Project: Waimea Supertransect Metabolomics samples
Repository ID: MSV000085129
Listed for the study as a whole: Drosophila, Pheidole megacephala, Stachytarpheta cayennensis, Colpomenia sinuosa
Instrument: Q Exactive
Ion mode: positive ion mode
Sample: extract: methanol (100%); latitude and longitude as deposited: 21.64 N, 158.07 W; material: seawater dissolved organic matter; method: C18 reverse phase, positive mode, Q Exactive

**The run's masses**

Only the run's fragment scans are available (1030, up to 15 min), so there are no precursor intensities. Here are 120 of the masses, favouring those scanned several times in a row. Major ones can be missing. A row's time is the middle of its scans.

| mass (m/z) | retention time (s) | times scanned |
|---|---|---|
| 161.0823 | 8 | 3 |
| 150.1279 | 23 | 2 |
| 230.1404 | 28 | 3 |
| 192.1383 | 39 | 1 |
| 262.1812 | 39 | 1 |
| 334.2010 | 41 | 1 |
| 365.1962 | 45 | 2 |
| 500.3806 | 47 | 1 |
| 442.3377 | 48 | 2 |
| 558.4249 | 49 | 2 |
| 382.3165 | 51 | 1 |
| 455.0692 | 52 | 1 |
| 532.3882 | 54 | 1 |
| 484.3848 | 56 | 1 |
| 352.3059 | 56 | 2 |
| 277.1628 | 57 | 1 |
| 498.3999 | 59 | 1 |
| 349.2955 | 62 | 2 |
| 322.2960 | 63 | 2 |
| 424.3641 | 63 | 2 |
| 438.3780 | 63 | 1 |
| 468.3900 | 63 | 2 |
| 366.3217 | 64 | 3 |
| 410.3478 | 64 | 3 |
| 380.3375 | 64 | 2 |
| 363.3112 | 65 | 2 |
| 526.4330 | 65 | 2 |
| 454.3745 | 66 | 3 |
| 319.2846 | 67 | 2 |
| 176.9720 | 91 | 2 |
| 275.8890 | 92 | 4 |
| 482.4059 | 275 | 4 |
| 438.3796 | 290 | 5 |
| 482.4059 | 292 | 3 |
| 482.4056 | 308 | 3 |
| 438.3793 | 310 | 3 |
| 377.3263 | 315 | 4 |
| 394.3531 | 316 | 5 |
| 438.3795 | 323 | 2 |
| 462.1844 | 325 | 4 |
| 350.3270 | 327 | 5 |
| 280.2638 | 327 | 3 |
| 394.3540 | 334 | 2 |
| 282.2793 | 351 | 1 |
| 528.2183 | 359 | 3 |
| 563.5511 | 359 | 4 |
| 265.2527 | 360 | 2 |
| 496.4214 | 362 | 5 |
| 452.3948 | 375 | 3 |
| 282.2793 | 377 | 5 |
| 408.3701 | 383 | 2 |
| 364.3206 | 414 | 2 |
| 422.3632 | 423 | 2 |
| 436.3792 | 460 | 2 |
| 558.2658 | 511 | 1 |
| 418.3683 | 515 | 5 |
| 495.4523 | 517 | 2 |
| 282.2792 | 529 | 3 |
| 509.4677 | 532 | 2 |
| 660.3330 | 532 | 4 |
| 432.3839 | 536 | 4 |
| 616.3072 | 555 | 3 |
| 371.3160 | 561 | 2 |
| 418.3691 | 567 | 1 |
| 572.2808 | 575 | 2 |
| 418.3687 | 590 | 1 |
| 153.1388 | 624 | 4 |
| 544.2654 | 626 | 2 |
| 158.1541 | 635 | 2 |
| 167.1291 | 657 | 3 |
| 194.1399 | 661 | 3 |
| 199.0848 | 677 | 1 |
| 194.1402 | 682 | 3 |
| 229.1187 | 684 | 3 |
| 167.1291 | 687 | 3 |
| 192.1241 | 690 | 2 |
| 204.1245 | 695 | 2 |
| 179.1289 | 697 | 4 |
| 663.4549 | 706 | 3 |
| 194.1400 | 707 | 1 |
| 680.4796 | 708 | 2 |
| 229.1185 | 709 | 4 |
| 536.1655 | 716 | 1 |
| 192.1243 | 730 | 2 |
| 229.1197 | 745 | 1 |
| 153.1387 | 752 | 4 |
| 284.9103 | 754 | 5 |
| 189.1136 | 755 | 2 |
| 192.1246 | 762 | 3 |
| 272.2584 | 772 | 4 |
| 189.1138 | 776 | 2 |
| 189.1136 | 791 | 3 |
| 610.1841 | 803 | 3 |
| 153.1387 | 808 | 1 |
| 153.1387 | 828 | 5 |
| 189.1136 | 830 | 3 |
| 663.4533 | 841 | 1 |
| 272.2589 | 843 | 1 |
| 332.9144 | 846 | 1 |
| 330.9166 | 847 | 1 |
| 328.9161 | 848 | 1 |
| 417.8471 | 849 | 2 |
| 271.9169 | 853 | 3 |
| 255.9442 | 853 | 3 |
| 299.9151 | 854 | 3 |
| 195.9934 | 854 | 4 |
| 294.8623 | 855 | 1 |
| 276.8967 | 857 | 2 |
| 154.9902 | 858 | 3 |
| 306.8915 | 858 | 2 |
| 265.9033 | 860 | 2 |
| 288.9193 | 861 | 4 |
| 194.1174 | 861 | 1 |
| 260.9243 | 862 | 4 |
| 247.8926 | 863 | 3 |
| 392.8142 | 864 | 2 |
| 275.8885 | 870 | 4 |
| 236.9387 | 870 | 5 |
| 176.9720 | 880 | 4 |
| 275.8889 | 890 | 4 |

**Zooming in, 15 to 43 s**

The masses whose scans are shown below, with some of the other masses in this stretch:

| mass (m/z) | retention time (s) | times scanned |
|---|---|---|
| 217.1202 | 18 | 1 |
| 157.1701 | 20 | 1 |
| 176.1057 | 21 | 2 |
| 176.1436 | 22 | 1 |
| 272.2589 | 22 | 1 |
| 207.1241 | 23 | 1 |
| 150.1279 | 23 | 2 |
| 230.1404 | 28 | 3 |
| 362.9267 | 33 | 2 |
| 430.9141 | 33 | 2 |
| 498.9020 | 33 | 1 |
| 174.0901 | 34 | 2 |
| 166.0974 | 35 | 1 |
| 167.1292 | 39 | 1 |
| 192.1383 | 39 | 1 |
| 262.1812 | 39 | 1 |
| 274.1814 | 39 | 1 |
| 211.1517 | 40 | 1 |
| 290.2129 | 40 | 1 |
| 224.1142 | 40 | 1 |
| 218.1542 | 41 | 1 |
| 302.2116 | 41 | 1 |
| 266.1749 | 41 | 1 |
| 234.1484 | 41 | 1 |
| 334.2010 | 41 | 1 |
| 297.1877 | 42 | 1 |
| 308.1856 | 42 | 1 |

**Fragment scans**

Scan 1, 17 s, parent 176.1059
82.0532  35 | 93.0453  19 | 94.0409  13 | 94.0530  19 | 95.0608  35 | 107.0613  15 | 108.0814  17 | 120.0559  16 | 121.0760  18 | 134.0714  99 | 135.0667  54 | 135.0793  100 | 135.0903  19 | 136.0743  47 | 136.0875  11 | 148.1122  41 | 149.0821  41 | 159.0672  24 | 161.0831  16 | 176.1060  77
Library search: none. Formula: undetermined. Neutral losses: CO to 148.1122. Fragments with one fitting formula: 161.0831 C8H9N4+, 148.1122 C10H14N+, 136.0875 C7H10N3+, 134.0714 C7H8N3+, 121.0760 C7H9N2+, 120.0559 C6H6N3+, 108.0814 C7H10N+, 107.0613 C6H7N2+.

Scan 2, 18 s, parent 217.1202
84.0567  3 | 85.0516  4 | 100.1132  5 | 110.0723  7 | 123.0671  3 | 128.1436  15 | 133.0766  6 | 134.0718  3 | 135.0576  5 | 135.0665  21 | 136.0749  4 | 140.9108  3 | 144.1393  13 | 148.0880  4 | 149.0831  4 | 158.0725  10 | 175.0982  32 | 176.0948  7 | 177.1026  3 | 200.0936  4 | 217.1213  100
Tentative composition C10H13N6+. This scan alone may not settle the call.
Fragment ions:
- 217.1213 C10H13N6+ precursor
- 200.0936 C10H10N5+ (NH3 lost)
- 176.0948 C8H10N5+ (C2H3N lost)
- 175.0982 C9H11N4+ (CH2N2 lost)
- 158.0725 C9H8N3+ (CH5N3 lost)
- 149.0831 C7H9N4+ (C3H4N2 lost)
- 148.0880 C8H10N3+ (C2H3N3 lost)
- 136.0749 C6H8N4+•
- 135.0665 C6H7N4+ (C4H6N2 lost)
- 134.0718 C7H8N3+ (C3H5N3 lost)
- 133.0766 C8H9N2+ (C2H4N4 lost)
- 123.0671 C5H7N4+ (C5H6N2 lost)
- 110.0723 C5H8N3+ (C5H5N3 lost)
- 84.0567 C3H6N3+ (C7H7N3 lost)
Ranked candidates for C10H12N6 [M+H]+:
- N#CCN(CC#N)CCN(CC#N)CC#N: 16%
- something else: 84%

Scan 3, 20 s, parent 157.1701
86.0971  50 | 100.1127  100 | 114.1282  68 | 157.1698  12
Ion C9H21N2+, likely [M+H]+ of C9H20N2; structure open.
Fragment ions:
- 157.1698 C9H21N2+ precursor
- 114.1282 C7H16N+ (C2H5N lost)
- 100.1127 C6H14N+ (C3H7N lost)
- 86.0971 C5H12N+ (C4H9N lost)

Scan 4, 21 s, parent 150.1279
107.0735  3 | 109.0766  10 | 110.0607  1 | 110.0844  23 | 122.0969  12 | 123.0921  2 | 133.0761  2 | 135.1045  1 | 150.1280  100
Composition C10H16N+; not identified further.

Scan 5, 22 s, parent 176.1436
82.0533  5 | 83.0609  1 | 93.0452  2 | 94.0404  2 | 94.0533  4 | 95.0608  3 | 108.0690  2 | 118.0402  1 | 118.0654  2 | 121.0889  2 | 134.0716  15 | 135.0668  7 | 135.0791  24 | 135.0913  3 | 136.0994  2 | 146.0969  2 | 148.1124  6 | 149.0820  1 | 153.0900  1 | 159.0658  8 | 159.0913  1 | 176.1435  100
Tentative composition C12H18N+. The call may need more than this one scan.

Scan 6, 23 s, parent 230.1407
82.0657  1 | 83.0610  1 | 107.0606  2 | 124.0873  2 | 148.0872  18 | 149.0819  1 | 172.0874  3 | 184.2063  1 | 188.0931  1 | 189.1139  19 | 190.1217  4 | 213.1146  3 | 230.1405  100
Tentative composition C12H16N5+.
Fragment ions:
- 230.1405 C12H16N5+ precursor
- 213.1146 C12H13N4+ (NH3 lost)
- 190.1217 C10H14N4+•
- 189.1139 C10H13N4+ (C2H3N lost)
- 188.0931 C9H10N5+ (C3H6 lost)
- 172.0874 C10H10N3+ (C2H6N2 lost)
- 149.0819 C7H9N4+ (C5H7N lost)
- 148.0872 C8H10N3+ (C4H6N2 lost)
- 124.0873 C6H10N3+ (C6H6N2 lost)
- 107.0606 C6H7N2+ (C6H9N3 lost)
- 83.0610 C4H7N2+ (C8H9N3 lost)
- 82.0657 C5H8N+ (C7H8N4 lost)

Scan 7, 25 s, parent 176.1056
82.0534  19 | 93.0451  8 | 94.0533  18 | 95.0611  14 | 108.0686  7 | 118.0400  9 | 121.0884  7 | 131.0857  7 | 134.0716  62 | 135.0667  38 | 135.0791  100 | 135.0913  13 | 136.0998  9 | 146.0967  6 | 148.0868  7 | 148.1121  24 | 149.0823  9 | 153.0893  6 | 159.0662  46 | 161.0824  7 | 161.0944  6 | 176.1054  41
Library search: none. Formula: undetermined. Neutral losses: CO to 148.1121. Fragments with one fitting formula: 148.1121 C10H14N+, 146.0967 C10H12N+, 134.0716 C7H8N3+, 131.0857 C10H11+, 118.0400 C6H4N3+.

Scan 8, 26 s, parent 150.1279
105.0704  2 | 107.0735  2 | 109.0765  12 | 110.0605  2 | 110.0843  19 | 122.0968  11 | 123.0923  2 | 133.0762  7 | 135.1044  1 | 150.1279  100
Composition C10H16N+; not identified further.

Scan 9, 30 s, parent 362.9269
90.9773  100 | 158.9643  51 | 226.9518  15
Likely salt cluster ion.

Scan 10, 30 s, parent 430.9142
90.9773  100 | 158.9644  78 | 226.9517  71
Likely salt cluster ion.

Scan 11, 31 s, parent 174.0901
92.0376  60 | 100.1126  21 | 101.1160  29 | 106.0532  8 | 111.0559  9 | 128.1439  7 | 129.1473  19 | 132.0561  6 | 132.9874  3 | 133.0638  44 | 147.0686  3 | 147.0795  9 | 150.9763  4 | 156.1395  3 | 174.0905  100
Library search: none. Formula: undetermined. Neutral losses: HCN to 147.0795. Fragments with one fitting formula: 132.0561 C7H6N3+.

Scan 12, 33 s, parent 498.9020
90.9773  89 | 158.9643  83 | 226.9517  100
Likely salt cluster ion.

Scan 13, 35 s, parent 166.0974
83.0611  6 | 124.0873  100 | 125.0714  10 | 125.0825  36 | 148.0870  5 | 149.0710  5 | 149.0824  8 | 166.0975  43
Ion C8H12N3O+, likely [M+H]+ of C8H11N3O; structure open.
Fragment ions:
- 166.0975 C8H12N3O+ precursor
- 149.0710 C8H9N2O+ (NH3 lost)
- 148.0870 C8H10N3+ (H2O lost)
- 125.0714 C6H9N2O+ (C2H3N lost)
- 124.0873 C6H10N3+ (C2H2O lost)
- 83.0611 C4H7N2+ (C4H5NO lost)
Ranked candidates for C8H11N3O [M+H]+:
- N-(2,5-dimethylpyrimidin-4-yl)acetamide, CC(=O)Nc1nc(C)ncc1C (in silico): 9%
- CC(=O)Nc1cnc(C)nc1C (in silico): 4%
- CC(=O)Nc1nc(C)cnc1C (in silico): 4%
- something else: 83%

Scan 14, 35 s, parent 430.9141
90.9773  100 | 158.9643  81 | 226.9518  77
Likely salt cluster ion.

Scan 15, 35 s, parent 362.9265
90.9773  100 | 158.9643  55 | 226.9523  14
Likely salt cluster ion.

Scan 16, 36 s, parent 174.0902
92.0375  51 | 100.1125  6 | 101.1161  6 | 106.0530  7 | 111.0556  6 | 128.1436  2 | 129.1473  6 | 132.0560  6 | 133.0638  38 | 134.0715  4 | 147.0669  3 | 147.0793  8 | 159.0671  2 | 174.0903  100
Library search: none. Formula: undetermined. Neutral losses: HCN to 147.0793. Fragments with one fitting formula: 134.0715 C7H8N3+, 132.0560 C7H6N3+.

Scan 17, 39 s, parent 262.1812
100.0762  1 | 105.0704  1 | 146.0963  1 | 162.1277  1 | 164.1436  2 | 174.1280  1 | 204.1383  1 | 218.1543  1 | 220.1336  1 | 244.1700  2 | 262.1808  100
Tentative composition C16H24NO2+.
Fragment ions:
- 262.1808 C16H24NO2+ precursor
- 244.1700 C16H22NO+ (H2O lost)
- 220.1336 C13H18NO2+ (C3H6 lost)
- 218.1543 C14H20NO+ (C2H4O lost)
- 204.1383 C13H18NO+ (C3H6O lost)
- 174.1280 C12H16N+ (C4H8O2 lost)
- 164.1436 C11H18N+ (C5H6O2 lost)
- 162.1277 C11H16N+ (C5H8O2 lost)
- 146.0963 C10H12N+ (C6H12O2 lost)
- 105.0704 C8H9+ (C8H15NO2 lost)
- 100.0762 C5H10NO+ (C11H14O lost)
Ranked candidates for C16H23NO2 [M+H]+:
- CC1C=C2N3CCCC4C(=O)CC(C1)C24C(O)CC3: 20%
- CC1C=C2N3CCCC4C(=O)CC(C1O)C24CCC3: 4%
- something else: 76%

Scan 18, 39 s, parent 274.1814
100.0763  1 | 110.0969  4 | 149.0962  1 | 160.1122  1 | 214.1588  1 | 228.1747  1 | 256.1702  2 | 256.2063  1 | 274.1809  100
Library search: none. Formula candidates: C17H24NO2+ 0.89. The first would be C17H23NO2 as [M+H]+. Under C17H24NO2+: peaks explained: 256.1702 C17H22NO+, 160.1122 C11H14N+, 149.0962 C10H13O+, 110.0969 C7H12N+, 100.0763 C5H10NO+.

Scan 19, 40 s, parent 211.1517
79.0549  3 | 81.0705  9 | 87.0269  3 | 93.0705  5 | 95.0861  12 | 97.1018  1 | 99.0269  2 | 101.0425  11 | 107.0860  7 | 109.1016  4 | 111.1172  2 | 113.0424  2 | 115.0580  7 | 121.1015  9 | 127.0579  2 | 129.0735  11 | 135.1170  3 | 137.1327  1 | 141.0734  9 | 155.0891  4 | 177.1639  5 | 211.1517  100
Composition C13H23S+; not identified further.
Fragment ions:
- 211.1517 C13H23S+ precursor
- 177.1639 C13H21+ (H2S lost)
- 155.0891 C9H15S+ (C4H8 lost)
- 141.0734 C8H13S+ (C5H10 lost)
- 137.1327 C10H17+ (C3H6S lost)
- 135.1170 C10H15+ (C3H8S lost)
- 129.0735 C7H13S+ (C6H10 lost)
- 127.0579 C7H11S+ (C6H12 lost)
- 121.1015 C9H13+ (C4H10S lost)
- 115.0580 C6H11S+ (C7H12 lost)
- 113.0424 C6H9S+ (C7H14 lost)
- 111.1172 C8H15+ (C5H8S lost)
- 109.1016 C8H13+ (C5H10S lost)
- 107.0860 C8H11+ (C5H12S lost)
- 101.0425 C5H9S+ (C8H14 lost)
- 99.0269 C5H7S+ (C8H16 lost)
- 97.1018 C7H13+ (C6H10S lost)
- 95.0861 C7H11+ (C6H12S lost)
- 93.0705 C7H9+ (C6H14S lost)
- 87.0269 C4H7S+ (C9H16 lost)
- 81.0705 C6H9+ (C7H14S lost)
- 79.0549 C6H7+ (C7H16S lost)

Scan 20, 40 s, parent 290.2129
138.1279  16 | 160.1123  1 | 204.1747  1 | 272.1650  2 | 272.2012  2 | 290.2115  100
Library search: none. Formula candidates: C18H28NO2+ 0.83. The first would be C18H27NO2 as [M+H]+. Under C18H28NO2+: assigned product ions: 272.2012 C18H26NO+, 204.1747 C14H22N+, 160.1123 C11H14N+, 138.1279 C9H16N+.

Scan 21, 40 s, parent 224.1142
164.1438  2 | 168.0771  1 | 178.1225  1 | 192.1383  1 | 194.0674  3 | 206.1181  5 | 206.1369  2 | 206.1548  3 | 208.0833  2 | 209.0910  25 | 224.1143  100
Ion C9H14N5O2+, likely [M+H]+ of C9H13N5O2; structure open.
Fragment ions:
- 224.1143 C9H14N5O2+ precursor
- 209.0910 C8H11N5O2+•
- 208.0833 C8H10N5O2+ (CH4 lost)
- 194.0674 C7H8N5O2+ (C2H6 lost)
- 168.0771 C7H10N3O2+ (C2H4N2 lost)

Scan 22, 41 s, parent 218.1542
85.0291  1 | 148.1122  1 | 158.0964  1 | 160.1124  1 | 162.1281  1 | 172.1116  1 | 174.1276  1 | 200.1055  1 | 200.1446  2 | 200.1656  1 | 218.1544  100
Ion C14H20NO+, likely [M+H]+ of C14H19NO; structure open.
Fragment ions:
- 218.1544 C14H20NO+ precursor
- 200.1446 C14H18N+ (H2O lost)
- 174.1276 C12H16N+ (C2H4O lost)
- 162.1281 C11H16N+ (C3H4O lost)
- 160.1124 C11H14N+ (C3H6O lost)
- 158.0964 C11H12N+ (C3H8O lost)
- 148.1122 C10H14N+ (C4H6O lost)
Ranked candidates for C14H19NO [M+H]+:
- CC(=O)C1CCC(C)c2ccc(C)nc2C1: 20%
- 1-(4-phenylpiperidin-4-yl)propan-1-one, CCC(=O)C1(c2ccccc2)CCNCC1: 6%
- something else: 74%

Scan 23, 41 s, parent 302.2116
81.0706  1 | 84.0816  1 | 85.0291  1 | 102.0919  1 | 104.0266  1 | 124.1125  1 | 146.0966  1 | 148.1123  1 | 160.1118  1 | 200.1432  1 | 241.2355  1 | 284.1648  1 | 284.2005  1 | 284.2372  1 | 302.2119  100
Ion C19H28NO2+, likely [M+H]+ of C19H27NO2; structure open.
Fragment ions:
- 302.2119 C19H28NO2+ precursor
- 160.1118 C11H14N+ (C8H14O2 lost)
- 148.1123 C10H14N+ (C9H14O2 lost)
- 146.0966 C10H12N+ (C9H16O2 lost)
- 124.1125 C8H14N+ (C11H14O2 lost)
- 104.0266 C7H4O+•
- 102.0919 C5H12NO+
- 85.0291 C4H5O2+
- 84.0816 C5H10N+
- 81.0706 C6H9+
Ranked candidates for C19H27NO2 [M+H]+:
- C=CCCCCCCCC1C(=O)OC1CCc1cccnc1: 24%
- something else: 76%

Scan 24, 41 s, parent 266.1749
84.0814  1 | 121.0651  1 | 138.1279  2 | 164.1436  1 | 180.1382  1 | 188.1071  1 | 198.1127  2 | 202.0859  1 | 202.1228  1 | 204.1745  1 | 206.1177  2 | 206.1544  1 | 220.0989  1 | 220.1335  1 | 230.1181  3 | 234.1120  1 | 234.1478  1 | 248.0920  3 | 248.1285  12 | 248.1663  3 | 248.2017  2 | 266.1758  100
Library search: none. Formula: undetermined. Neutral losses: H2O to 248.1663, C2H6O to 220.1335, C5H8 to 198.1127. Fragments with one fitting formula: 164.1436 C11H18N+, 138.1279 C9H16N+, 121.0651 C8H9O+, 84.0814 C5H10N+.

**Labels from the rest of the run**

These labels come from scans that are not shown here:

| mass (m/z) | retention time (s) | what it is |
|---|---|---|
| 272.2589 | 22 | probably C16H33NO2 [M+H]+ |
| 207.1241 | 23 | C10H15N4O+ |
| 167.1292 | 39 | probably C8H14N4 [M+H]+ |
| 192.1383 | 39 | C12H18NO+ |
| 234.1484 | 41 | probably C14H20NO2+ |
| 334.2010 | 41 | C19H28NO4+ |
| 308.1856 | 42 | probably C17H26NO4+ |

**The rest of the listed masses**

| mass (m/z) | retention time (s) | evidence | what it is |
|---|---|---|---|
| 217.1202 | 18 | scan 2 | tentatively C10H13N6+ |
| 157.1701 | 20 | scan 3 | probably C9H20N2 [M+H]+ |
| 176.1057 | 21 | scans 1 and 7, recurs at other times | not assigned (perhaps background, or a peak's tail) |
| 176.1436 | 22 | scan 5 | tentatively C12H18N+ |
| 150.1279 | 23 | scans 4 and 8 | probably C10H16N+ |
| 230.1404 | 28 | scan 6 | tentatively C12H16N5+ |
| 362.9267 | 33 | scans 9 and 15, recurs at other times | probably a salt cluster ion (perhaps background, or a peak's tail) |
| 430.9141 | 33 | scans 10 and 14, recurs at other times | probably a salt cluster ion (perhaps background, or a peak's tail) |
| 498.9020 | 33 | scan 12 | probably a salt cluster ion |
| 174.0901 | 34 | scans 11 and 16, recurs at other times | not assigned (perhaps background, or a peak's tail) |
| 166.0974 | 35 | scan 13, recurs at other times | probably C8H11N3O [M+H]+ (perhaps background, or a peak's tail) |
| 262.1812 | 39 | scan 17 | tentatively C16H24NO2+ |
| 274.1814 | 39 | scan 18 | not assigned |
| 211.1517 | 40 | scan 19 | C13H23S+ |
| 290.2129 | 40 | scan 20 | not assigned |
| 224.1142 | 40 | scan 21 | probably C9H13N5O2 [M+H]+ |
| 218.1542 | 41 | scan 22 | probably C14H19NO [M+H]+ |
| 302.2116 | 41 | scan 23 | probably C19H27NO2 [M+H]+ |
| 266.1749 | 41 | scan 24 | not assigned |
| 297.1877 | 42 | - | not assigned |